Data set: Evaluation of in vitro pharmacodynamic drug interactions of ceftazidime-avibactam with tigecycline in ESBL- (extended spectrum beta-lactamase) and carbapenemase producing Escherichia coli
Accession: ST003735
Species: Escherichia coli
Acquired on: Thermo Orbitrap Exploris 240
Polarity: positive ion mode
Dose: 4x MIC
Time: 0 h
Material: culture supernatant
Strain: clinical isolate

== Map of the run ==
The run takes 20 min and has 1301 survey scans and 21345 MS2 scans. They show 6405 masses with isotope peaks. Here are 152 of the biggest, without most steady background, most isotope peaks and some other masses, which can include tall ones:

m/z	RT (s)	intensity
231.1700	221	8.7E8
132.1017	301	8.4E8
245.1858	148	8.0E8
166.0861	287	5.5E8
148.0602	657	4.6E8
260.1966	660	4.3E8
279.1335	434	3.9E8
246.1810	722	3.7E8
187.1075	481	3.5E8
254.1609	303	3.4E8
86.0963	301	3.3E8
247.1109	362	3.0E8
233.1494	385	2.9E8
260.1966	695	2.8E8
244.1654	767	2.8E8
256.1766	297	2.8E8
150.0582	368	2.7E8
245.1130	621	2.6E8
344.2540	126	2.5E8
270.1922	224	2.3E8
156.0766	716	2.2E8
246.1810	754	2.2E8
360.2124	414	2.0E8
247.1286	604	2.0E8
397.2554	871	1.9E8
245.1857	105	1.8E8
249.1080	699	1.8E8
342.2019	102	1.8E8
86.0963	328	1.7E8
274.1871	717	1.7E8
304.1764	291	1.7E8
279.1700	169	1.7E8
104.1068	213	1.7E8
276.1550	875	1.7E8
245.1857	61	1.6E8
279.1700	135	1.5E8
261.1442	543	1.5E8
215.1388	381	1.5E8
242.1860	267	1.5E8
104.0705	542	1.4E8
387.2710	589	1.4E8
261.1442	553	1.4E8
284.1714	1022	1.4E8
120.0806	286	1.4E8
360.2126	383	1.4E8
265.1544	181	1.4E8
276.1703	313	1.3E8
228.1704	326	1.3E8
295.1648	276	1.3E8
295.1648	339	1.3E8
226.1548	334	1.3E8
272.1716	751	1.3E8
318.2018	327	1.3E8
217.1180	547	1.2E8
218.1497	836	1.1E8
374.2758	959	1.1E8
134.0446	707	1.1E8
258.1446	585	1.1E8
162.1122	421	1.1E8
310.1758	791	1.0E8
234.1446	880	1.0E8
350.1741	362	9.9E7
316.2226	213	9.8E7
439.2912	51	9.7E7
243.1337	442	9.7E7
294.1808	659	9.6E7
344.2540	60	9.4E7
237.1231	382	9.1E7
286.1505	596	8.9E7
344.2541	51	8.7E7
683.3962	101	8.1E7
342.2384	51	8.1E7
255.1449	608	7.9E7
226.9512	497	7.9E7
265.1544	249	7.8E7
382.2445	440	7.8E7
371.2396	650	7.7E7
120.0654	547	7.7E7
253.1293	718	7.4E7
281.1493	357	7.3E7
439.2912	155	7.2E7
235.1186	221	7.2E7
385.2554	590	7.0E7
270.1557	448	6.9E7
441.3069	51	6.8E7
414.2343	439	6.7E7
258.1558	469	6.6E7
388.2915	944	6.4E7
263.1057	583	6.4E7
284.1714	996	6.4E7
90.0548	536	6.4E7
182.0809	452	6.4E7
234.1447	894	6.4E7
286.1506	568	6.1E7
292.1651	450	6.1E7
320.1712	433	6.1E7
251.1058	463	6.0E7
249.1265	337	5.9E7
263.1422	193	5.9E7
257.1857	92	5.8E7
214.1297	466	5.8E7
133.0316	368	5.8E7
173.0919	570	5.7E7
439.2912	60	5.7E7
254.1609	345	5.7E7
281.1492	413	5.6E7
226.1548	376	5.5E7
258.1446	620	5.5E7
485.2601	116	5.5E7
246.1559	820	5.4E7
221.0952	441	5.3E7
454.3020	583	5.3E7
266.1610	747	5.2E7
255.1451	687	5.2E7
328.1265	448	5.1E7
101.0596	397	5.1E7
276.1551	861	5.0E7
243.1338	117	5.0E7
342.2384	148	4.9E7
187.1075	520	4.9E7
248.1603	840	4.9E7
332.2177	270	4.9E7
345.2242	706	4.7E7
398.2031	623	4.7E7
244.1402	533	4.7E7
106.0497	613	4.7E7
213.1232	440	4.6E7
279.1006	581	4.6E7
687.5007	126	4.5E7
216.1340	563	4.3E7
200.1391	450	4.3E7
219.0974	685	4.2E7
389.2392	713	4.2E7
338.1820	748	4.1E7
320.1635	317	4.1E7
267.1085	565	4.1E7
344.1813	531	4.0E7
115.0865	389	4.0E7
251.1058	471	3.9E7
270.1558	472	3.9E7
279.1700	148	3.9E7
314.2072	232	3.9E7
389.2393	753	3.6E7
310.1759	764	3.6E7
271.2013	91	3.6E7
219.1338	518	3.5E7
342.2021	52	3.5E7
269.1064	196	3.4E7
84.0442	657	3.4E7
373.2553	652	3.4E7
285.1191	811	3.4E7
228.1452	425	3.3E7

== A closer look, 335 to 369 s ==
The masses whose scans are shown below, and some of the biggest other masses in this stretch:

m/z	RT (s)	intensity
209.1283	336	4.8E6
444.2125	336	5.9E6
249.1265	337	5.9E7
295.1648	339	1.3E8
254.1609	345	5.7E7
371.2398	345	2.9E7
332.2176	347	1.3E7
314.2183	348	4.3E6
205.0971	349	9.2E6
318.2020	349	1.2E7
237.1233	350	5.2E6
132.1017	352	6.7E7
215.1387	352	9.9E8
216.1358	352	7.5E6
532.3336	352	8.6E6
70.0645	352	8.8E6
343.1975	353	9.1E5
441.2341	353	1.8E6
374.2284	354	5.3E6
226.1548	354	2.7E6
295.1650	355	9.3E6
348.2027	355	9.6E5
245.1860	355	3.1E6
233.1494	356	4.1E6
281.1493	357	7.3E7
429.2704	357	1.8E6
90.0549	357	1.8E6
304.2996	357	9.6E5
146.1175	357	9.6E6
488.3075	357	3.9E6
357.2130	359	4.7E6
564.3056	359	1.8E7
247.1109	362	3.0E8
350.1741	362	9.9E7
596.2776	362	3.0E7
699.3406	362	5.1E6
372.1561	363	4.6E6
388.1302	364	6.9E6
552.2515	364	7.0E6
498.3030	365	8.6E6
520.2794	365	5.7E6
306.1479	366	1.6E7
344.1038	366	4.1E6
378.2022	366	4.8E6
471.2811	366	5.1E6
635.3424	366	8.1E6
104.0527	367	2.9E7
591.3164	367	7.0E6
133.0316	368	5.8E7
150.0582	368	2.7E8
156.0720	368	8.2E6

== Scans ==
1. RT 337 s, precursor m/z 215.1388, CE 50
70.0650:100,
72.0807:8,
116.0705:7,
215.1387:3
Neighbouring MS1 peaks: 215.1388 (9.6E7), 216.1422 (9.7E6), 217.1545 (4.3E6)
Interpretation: Likely H-Pro-Val-OH, CC(C)C(NC(=O)C1CCCN1)C(=O)O or a close isomer (C10H18N2O3, [M+H]+). (p = 0.78). Likely class: Carboxylic acids and derivatives.
Assigned peaks:
- 70.0650 C4H8N+
- 72.0807 C4H10N+
- 116.0705 C5H10NO2+ (C5H9NO lost)
- 215.1387 C10H19N2O3+ (precursor)

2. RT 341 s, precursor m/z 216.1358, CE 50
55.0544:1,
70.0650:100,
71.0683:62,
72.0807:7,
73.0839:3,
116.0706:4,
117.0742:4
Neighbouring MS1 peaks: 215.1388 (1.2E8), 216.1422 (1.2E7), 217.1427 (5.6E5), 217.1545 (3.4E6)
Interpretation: Small ions: 72.0807 C4H10N+, 70.0650 C4H8N+. Formula: undetermined. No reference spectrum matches. The spectrum may be mixed.

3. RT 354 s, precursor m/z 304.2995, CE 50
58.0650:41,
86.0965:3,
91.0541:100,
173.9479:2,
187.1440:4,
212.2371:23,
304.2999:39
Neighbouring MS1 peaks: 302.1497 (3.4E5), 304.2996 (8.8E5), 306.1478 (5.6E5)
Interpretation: Benzododecinium, CCCCCCCCCCCC[N+](C)(C)Cc1ccccc1 or a close isomer (C21H38N, [M]+). (p = 0.97). Likely class: Benzene and substituted derivatives.
Assigned peaks:
- 58.0650 C3H8N+
- 91.0541 C7H7+
- 212.2371 C14H30N+ (C7H8 lost)
- 304.2999 C21H38N+ (precursor)

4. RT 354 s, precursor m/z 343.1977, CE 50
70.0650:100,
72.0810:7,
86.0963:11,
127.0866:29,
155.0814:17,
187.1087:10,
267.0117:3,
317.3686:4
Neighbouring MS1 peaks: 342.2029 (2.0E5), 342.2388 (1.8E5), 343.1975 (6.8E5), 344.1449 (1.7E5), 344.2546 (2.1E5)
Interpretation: C15H27N4O5+; most likely C15H26N4O5 as [M+H]+. No structure assigned. (p = 0.95). Likely class: Polypeptides.
Assigned peaks:
- 70.0650 C4H8N+
- 72.0810 C4H10N+
- 86.0963 C5H12N+
- 127.0866 C6H11N2O+
- 155.0814 C7H11N2O2+

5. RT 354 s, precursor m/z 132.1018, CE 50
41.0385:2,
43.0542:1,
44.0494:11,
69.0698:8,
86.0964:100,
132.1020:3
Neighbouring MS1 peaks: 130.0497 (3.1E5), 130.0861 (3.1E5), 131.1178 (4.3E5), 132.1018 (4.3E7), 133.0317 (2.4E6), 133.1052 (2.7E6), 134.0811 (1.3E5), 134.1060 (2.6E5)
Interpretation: Level 3: C6H13NO2 | [M+H]+ | Leucine or isomer | CC(C)CC(N)C(=O)O The isomer Norleucine (CCCCC(N)C(=O)O) fits about as well. Belongs to Organic acids and derivatives > Carboxylic acids and derivatives.
Assigned peaks:
- 41.0385 C3H5+ (C3H9NO2 lost)
- 43.0542 C3H7+ (C3H7NO2 lost)
- 44.0494 C2H6N+ (C4H8O2 lost)
- 69.0698 C5H9+ (CH5NO2 lost)
- 86.0964 C5H12N+ (CH2O2 lost)
- 132.1020 C6H14NO2+ (precursor)

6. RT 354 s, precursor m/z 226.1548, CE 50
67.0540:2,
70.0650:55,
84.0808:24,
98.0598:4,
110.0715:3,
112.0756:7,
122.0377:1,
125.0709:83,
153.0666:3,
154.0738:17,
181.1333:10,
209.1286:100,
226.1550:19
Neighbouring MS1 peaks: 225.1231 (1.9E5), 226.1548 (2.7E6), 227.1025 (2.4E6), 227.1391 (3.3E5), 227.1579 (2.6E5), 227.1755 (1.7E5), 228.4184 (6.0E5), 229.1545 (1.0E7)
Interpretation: C11H20N3O2+; most likely C11H19N3O2 as [M+H]+. No structure assigned. (p = 0.83). Likely class: Carboxylic acids and derivatives.
Assigned peaks:
- 70.0650 C4H8N+
- 84.0808 C5H10N+
- 98.0598 C5H8NO+
- 112.0756 C6H10NO+
- 125.0709 C6H9N2O+
- 154.0738 C7H10N2O2+•
- 181.1333 C10H17N2O+ (CH3NO lost)
- 209.1286 C11H17N2O2+ (NH3 lost)
- 226.1550 C11H20N3O2+ (precursor)

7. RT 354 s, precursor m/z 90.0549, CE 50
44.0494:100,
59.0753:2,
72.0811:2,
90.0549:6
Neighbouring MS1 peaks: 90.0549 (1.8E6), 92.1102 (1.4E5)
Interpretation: Composition C3H8NO2+; not identified further. May be an in-source fragment. (p = 1.00).
Assigned peaks:
- 44.0494 C2H6N+ (CH2O2 lost)
- 90.0549 C3H8NO2+ (precursor)

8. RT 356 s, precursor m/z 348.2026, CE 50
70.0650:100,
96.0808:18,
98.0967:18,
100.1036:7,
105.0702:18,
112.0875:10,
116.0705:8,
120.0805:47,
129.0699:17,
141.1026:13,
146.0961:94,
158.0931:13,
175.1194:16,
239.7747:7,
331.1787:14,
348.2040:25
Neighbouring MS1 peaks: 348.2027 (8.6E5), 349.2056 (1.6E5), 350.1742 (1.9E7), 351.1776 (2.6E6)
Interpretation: Composition C17H26N5O3+; not identified further. (p = 0.99). Likely class: Carboxylic acids and derivatives.
Assigned peaks:
- 70.0650 C4H8N+
- 96.0808 C6H10N+
- 98.0967 C6H12N+
- 105.0702 C8H9+
- 112.0875 C5H10N3+
- 116.0705 C5H10NO2+
- 120.0805 C8H10N+
- 129.0699 C10H9+
- 141.1026 C7H13N2O+
- 146.0961 C10H12N+
- 158.0931 C6H12N3O2+
- 175.1194 C6H15N4O2+
- 348.2040 C17H26N5O3+ (precursor)

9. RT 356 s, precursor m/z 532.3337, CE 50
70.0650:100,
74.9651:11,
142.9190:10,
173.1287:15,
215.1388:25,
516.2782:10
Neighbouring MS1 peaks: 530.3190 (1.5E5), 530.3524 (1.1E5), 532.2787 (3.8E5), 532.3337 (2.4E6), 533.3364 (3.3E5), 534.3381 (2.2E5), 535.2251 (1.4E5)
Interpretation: Small ions: 173.1287 C8H17N2O2+, 70.0650 C4H8N+. Formula: undetermined. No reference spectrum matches.

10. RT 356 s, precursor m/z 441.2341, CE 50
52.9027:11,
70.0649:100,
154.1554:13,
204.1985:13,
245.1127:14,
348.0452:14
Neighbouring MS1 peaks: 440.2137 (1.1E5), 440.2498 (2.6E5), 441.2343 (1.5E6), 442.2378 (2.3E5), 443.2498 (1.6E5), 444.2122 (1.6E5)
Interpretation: C20H33N4O7+; most likely C20H32N4O7 as [M+H]+. No structure assigned. A better scan would help confirm this. (p = 0.93).
Assigned peaks:
- 70.0649 C4H8N+
- 245.1127 C10H17N2O5+

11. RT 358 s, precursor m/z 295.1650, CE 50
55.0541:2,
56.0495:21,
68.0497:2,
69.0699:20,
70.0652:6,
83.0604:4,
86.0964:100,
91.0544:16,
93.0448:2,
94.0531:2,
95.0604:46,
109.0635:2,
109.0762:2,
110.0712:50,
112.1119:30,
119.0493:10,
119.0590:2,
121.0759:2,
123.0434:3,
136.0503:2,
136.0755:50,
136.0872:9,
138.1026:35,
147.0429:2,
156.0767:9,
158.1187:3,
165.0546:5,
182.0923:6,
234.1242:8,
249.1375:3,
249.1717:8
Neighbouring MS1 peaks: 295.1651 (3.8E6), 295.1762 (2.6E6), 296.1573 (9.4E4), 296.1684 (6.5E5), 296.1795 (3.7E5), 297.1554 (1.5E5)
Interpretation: Likely H-Leu-Tyr-OH, CC(C)CC(N)C(=O)NC(Cc1ccc(O)cc1)C(=O)O or a close isomer (C15H22N2O4, [M+H]+). (p = 0.90). Likely class: Carboxylic acids and derivatives.
Ranked candidates for C15H22N2O4 [M+H]+:
- H-Leu-Tyr-OH, CC(C)CC(N)C(=O)NC(Cc1ccc(O)cc1)C(=O)O 0.29
- Ile-Tyr, CCC(C)C(N)C(=O)NC(Cc1ccc(O)cc1)C(=O)O 0.14
- something else 0.57
Assigned peaks:
- 56.0495 C3H6N+
- 69.0699 C5H9+
- 70.0652 C4H8N+
- 86.0964 C5H12N+
- 91.0544 C7H7+
- 95.0604 C5H7N2+
- 112.1119 C7H14N+
- 119.0493 C8H7O+
- 136.0755 C8H10NO+
- 165.0546 C9H9O3+

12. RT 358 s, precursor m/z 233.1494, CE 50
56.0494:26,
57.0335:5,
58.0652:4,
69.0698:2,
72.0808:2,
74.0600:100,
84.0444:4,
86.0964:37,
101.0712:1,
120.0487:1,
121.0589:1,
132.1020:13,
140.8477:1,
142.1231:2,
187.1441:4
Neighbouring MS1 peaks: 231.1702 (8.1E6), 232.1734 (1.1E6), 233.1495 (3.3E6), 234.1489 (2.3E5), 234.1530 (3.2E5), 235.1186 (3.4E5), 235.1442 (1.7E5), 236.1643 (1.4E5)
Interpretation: C10H21N2O4+; most likely C10H20N2O4 as [M+H]+. No structure assigned. (p = 0.99). Likely class: Carboxylic acids and derivatives.
Assigned peaks:
- 56.0494 C3H6N+
- 57.0335 C3H5O+
- 58.0652 C3H8N+
- 74.0600 C3H8NO+
- 86.0964 C5H12N+
- 132.1020 C6H14NO2+
- 187.1441 C9H19N2O2+ (CH2O2 lost)

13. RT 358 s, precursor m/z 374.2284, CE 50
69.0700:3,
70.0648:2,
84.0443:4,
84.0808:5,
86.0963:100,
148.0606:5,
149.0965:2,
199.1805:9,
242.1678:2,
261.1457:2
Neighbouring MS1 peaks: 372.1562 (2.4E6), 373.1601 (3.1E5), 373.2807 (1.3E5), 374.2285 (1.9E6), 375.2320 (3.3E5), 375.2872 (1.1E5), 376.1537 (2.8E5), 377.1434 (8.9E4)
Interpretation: [M+H]+ of C17H31N3O6; a weak lead is Ile-Ile-Glu, CCC(C)C(N)C(=O)NC(C(=O)NC(CCC(=O)O)C(=O)O)C(C)CC or something close to it. (p = 0.51).
Ranked candidates for C17H31N3O6 [M+H]+:
- Ile-Ile-Glu, CCC(C)C(N)C(=O)NC(C(=O)NC(CCC(=O)O)C(=O)O)C(C)CC 0.16
- Leu-Leu-Glu, CC(C)CC(N)C(=O)NC(CC(C)C)C(=O)NC(CCC(=O)O)C(=O)O 0.10
- Ile-Leu-Glu, CCC(C)C(N)C(=O)NC(CC(C)C)C(=O)NC(CCC(=O)O)C(=O)O 0.07
- Leu-Ile-Glu, CCC(C)C(NC(=O)C(N)CC(C)C)C(=O)NC(CCC(=O)O)C(=O)O 0.05
- something else 0.62
Assigned peaks:
- 84.0808 C5H10N+
- 86.0963 C5H12N+
- 148.0606 C5H10NO4+
- 199.1805 C11H23N2O+

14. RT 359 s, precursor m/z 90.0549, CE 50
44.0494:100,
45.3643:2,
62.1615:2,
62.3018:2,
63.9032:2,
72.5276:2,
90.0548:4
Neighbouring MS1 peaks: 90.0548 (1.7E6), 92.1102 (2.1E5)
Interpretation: C3H8NO2+; most likely C3H7NO2 as [M+H]+. No structure assigned. A better scan would help confirm this. (p = 0.78).
Ranked candidates for C3H7NO2 [M+H]+:
- Alanine, CC(N)C(=O)O 0.31
- something else 0.69
Assigned peaks:
- 44.0494 C2H6N+ (CH2O2 lost)
- 90.0548 C3H8NO2+ (precursor)

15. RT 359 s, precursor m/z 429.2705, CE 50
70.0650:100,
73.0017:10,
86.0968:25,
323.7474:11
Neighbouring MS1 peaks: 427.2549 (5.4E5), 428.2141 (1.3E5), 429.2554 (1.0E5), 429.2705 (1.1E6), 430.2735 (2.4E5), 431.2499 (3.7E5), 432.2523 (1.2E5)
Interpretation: Tentative composition C20H37N4O6+. (p = 0.54).
Assigned peaks:
- 70.0650 C4H8N+
- 86.0968 C5H12N+

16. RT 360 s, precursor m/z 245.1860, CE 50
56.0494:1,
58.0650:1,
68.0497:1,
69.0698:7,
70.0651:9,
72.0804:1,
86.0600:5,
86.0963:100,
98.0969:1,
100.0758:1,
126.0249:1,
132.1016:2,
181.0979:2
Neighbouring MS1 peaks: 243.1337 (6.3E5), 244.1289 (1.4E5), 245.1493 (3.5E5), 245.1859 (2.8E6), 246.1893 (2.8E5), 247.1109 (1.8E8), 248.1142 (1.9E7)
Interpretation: [M+H]+ of C12H24N2O3; a weak lead is H-Leu-Ile-OH, CCC(C)C(NC(=O)C(N)CC(C)C)C(=O)O or something close to it. (p = 0.57). Likely class: Carboxylic acids and derivatives.
Assigned peaks:
- 69.0698 C5H9+
- 70.0651 C4H8N+
- 86.0600 C4H8NO+
- 86.0963 C5H12N+

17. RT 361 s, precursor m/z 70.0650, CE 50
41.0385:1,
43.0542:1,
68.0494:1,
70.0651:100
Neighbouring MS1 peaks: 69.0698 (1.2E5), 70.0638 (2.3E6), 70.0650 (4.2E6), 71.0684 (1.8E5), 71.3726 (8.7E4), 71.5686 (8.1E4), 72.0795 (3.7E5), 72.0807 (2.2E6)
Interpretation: Composition C4H8N+; not identified further. May be an in-source fragment. (p = 0.99).
Assigned peaks:
- 41.0385 C3H5+ (CH3N lost)
- 43.0542 C3H7+ (HCN lost)
- 70.0651 C4H8N+ (precursor)

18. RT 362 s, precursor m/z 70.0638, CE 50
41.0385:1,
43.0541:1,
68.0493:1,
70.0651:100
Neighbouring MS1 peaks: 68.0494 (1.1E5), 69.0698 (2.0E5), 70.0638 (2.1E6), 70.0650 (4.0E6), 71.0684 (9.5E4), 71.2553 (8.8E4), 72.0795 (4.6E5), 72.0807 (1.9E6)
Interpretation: Tentative composition C4H8N+. (p = 0.88).
Assigned peaks:
- 41.0385 C3H5+ (CH3N lost)
- 43.0541 C3H7+ (HCN lost)
- 70.0651 C4H8N+ (precursor)

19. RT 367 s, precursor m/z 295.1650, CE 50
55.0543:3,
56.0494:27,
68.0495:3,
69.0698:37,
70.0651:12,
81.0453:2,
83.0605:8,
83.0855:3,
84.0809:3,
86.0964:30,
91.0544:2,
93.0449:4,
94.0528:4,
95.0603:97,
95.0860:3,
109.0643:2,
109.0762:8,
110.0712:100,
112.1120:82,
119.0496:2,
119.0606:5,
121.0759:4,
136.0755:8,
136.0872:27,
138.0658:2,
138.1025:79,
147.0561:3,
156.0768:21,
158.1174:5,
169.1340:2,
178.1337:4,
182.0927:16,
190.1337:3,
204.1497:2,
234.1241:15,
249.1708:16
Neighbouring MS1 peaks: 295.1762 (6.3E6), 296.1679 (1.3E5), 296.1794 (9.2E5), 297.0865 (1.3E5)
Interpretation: Composition C15H23N2O4+; not identified further. (p = 0.96) Likely class: Carboxylic acids and derivatives. The spectrum may be mixed.
Assigned peaks:
- 56.0494 C3H6N+
- 69.0698 C5H9+
- 70.0651 C4H8N+
- 83.0605 C4H7N2+
- 86.0964 C5H12N+
- 95.0603 C5H7N2+
- 109.0762 C6H9N2+
- 112.1120 C7H14N+
- 119.0606 C7H7N2+
- 136.0755 C8H10NO+
- 136.0872 C9H12O+•
- 158.1174 C8H16NO2+
- 182.0927 C10H14O3+•
- 234.1241 C14H18O3+•

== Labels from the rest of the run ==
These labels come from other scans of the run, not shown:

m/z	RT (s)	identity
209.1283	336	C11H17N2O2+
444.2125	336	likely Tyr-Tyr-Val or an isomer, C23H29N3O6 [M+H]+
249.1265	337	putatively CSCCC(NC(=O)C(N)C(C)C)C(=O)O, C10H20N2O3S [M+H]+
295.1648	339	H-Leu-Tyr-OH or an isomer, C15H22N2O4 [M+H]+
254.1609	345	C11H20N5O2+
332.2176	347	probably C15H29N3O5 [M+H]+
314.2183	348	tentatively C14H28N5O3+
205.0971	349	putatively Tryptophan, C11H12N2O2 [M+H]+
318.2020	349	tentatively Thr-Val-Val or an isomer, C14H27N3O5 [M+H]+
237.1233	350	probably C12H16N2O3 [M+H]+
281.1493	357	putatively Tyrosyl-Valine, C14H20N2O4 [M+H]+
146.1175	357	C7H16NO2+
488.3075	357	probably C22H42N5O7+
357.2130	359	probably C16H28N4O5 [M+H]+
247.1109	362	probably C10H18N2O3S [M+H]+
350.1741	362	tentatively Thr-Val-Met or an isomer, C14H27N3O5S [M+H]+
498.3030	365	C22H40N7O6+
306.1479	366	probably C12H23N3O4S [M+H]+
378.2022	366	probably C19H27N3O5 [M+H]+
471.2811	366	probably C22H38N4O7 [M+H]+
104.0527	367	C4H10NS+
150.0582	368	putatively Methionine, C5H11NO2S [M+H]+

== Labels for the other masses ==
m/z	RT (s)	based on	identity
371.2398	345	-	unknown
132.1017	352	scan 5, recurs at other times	tentatively Leucine or an isomer, C6H13NO2 [M+H]+ (perhaps background, or a peak's tail)
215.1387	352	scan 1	likely H-Pro-Val-OH or an isomer, C10H18N2O3 [M+H]+
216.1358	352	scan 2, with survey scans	probably an isotope peak of 215.1387
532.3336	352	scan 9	unknown
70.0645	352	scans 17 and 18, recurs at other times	C4H8N+ (perhaps background, or a peak's tail)
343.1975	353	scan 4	probably C15H26N4O5 [M+H]+
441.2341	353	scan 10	probably C20H32N4O7 [M+H]+
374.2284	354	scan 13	tentatively Ile-Ile-Glu or an isomer, C17H31N3O6 [M+H]+
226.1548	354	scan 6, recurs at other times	probably C11H19N3O2 [M+H]+ (perhaps background, or a peak's tail)
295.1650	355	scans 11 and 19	likely H-Leu-Tyr-OH or an isomer, C15H22N2O4 [M+H]+
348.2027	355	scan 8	C17H26N5O3+
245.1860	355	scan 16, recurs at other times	tentatively H-Leu-Ile-OH or an isomer, C12H24N2O3 [M+H]+ (perhaps background, or a peak's tail)
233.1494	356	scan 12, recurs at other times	probably C10H20N2O4 [M+H]+ (perhaps background, or a peak's tail)
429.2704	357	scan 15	tentatively C20H37N4O6+
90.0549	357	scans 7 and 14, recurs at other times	probably C3H7NO2 [M+H]+ (perhaps background, or a peak's tail)
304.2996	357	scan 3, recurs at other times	Benzododecinium or an isomer, C21H38N [M]+, usually a lab contaminant (perhaps background, or a peak's tail)
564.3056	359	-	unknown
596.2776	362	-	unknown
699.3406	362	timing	probably [2M+H]+ of the molecule that gives 350.1741 (tentatively Thr-Val-Met or an isomer)
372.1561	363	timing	probably [M+Na]+ of the molecule that gives 350.1741 (tentatively Thr-Val-Met or an isomer)
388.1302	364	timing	probably [M+K]+ of the molecule that gives 350.1741 (tentatively Thr-Val-Met or an isomer)
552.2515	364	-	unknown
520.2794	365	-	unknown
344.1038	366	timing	probably [M+K]+ of the molecule that gives 306.1479 (C12H23N3O4S)
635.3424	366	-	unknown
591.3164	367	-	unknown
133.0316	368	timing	probably [M+H-NH3]+ of the molecule that gives 150.0582 (putatively Methionine)
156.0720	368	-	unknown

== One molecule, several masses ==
- At 362 s, 4 masses probably come from one molecule, tentatively Thr-Val-Met or an isomer (C14H27N3O5S): 350.1741 [M+H]+, 372.1561 [M+Na]+, 388.1302 [M+K]+ and 699.3406 [2M+H]+.
- At 366 s, 2 masses probably come from one molecule, C12H23N3O4S: 306.1479 [M+H]+ and 344.1038 [M+K]+.
- At 368 s, 2 masses probably come from one molecule, putatively Methionine (C5H11NO2S): 150.0582 [M+H]+ and 133.0316 [M+H-NH3]+.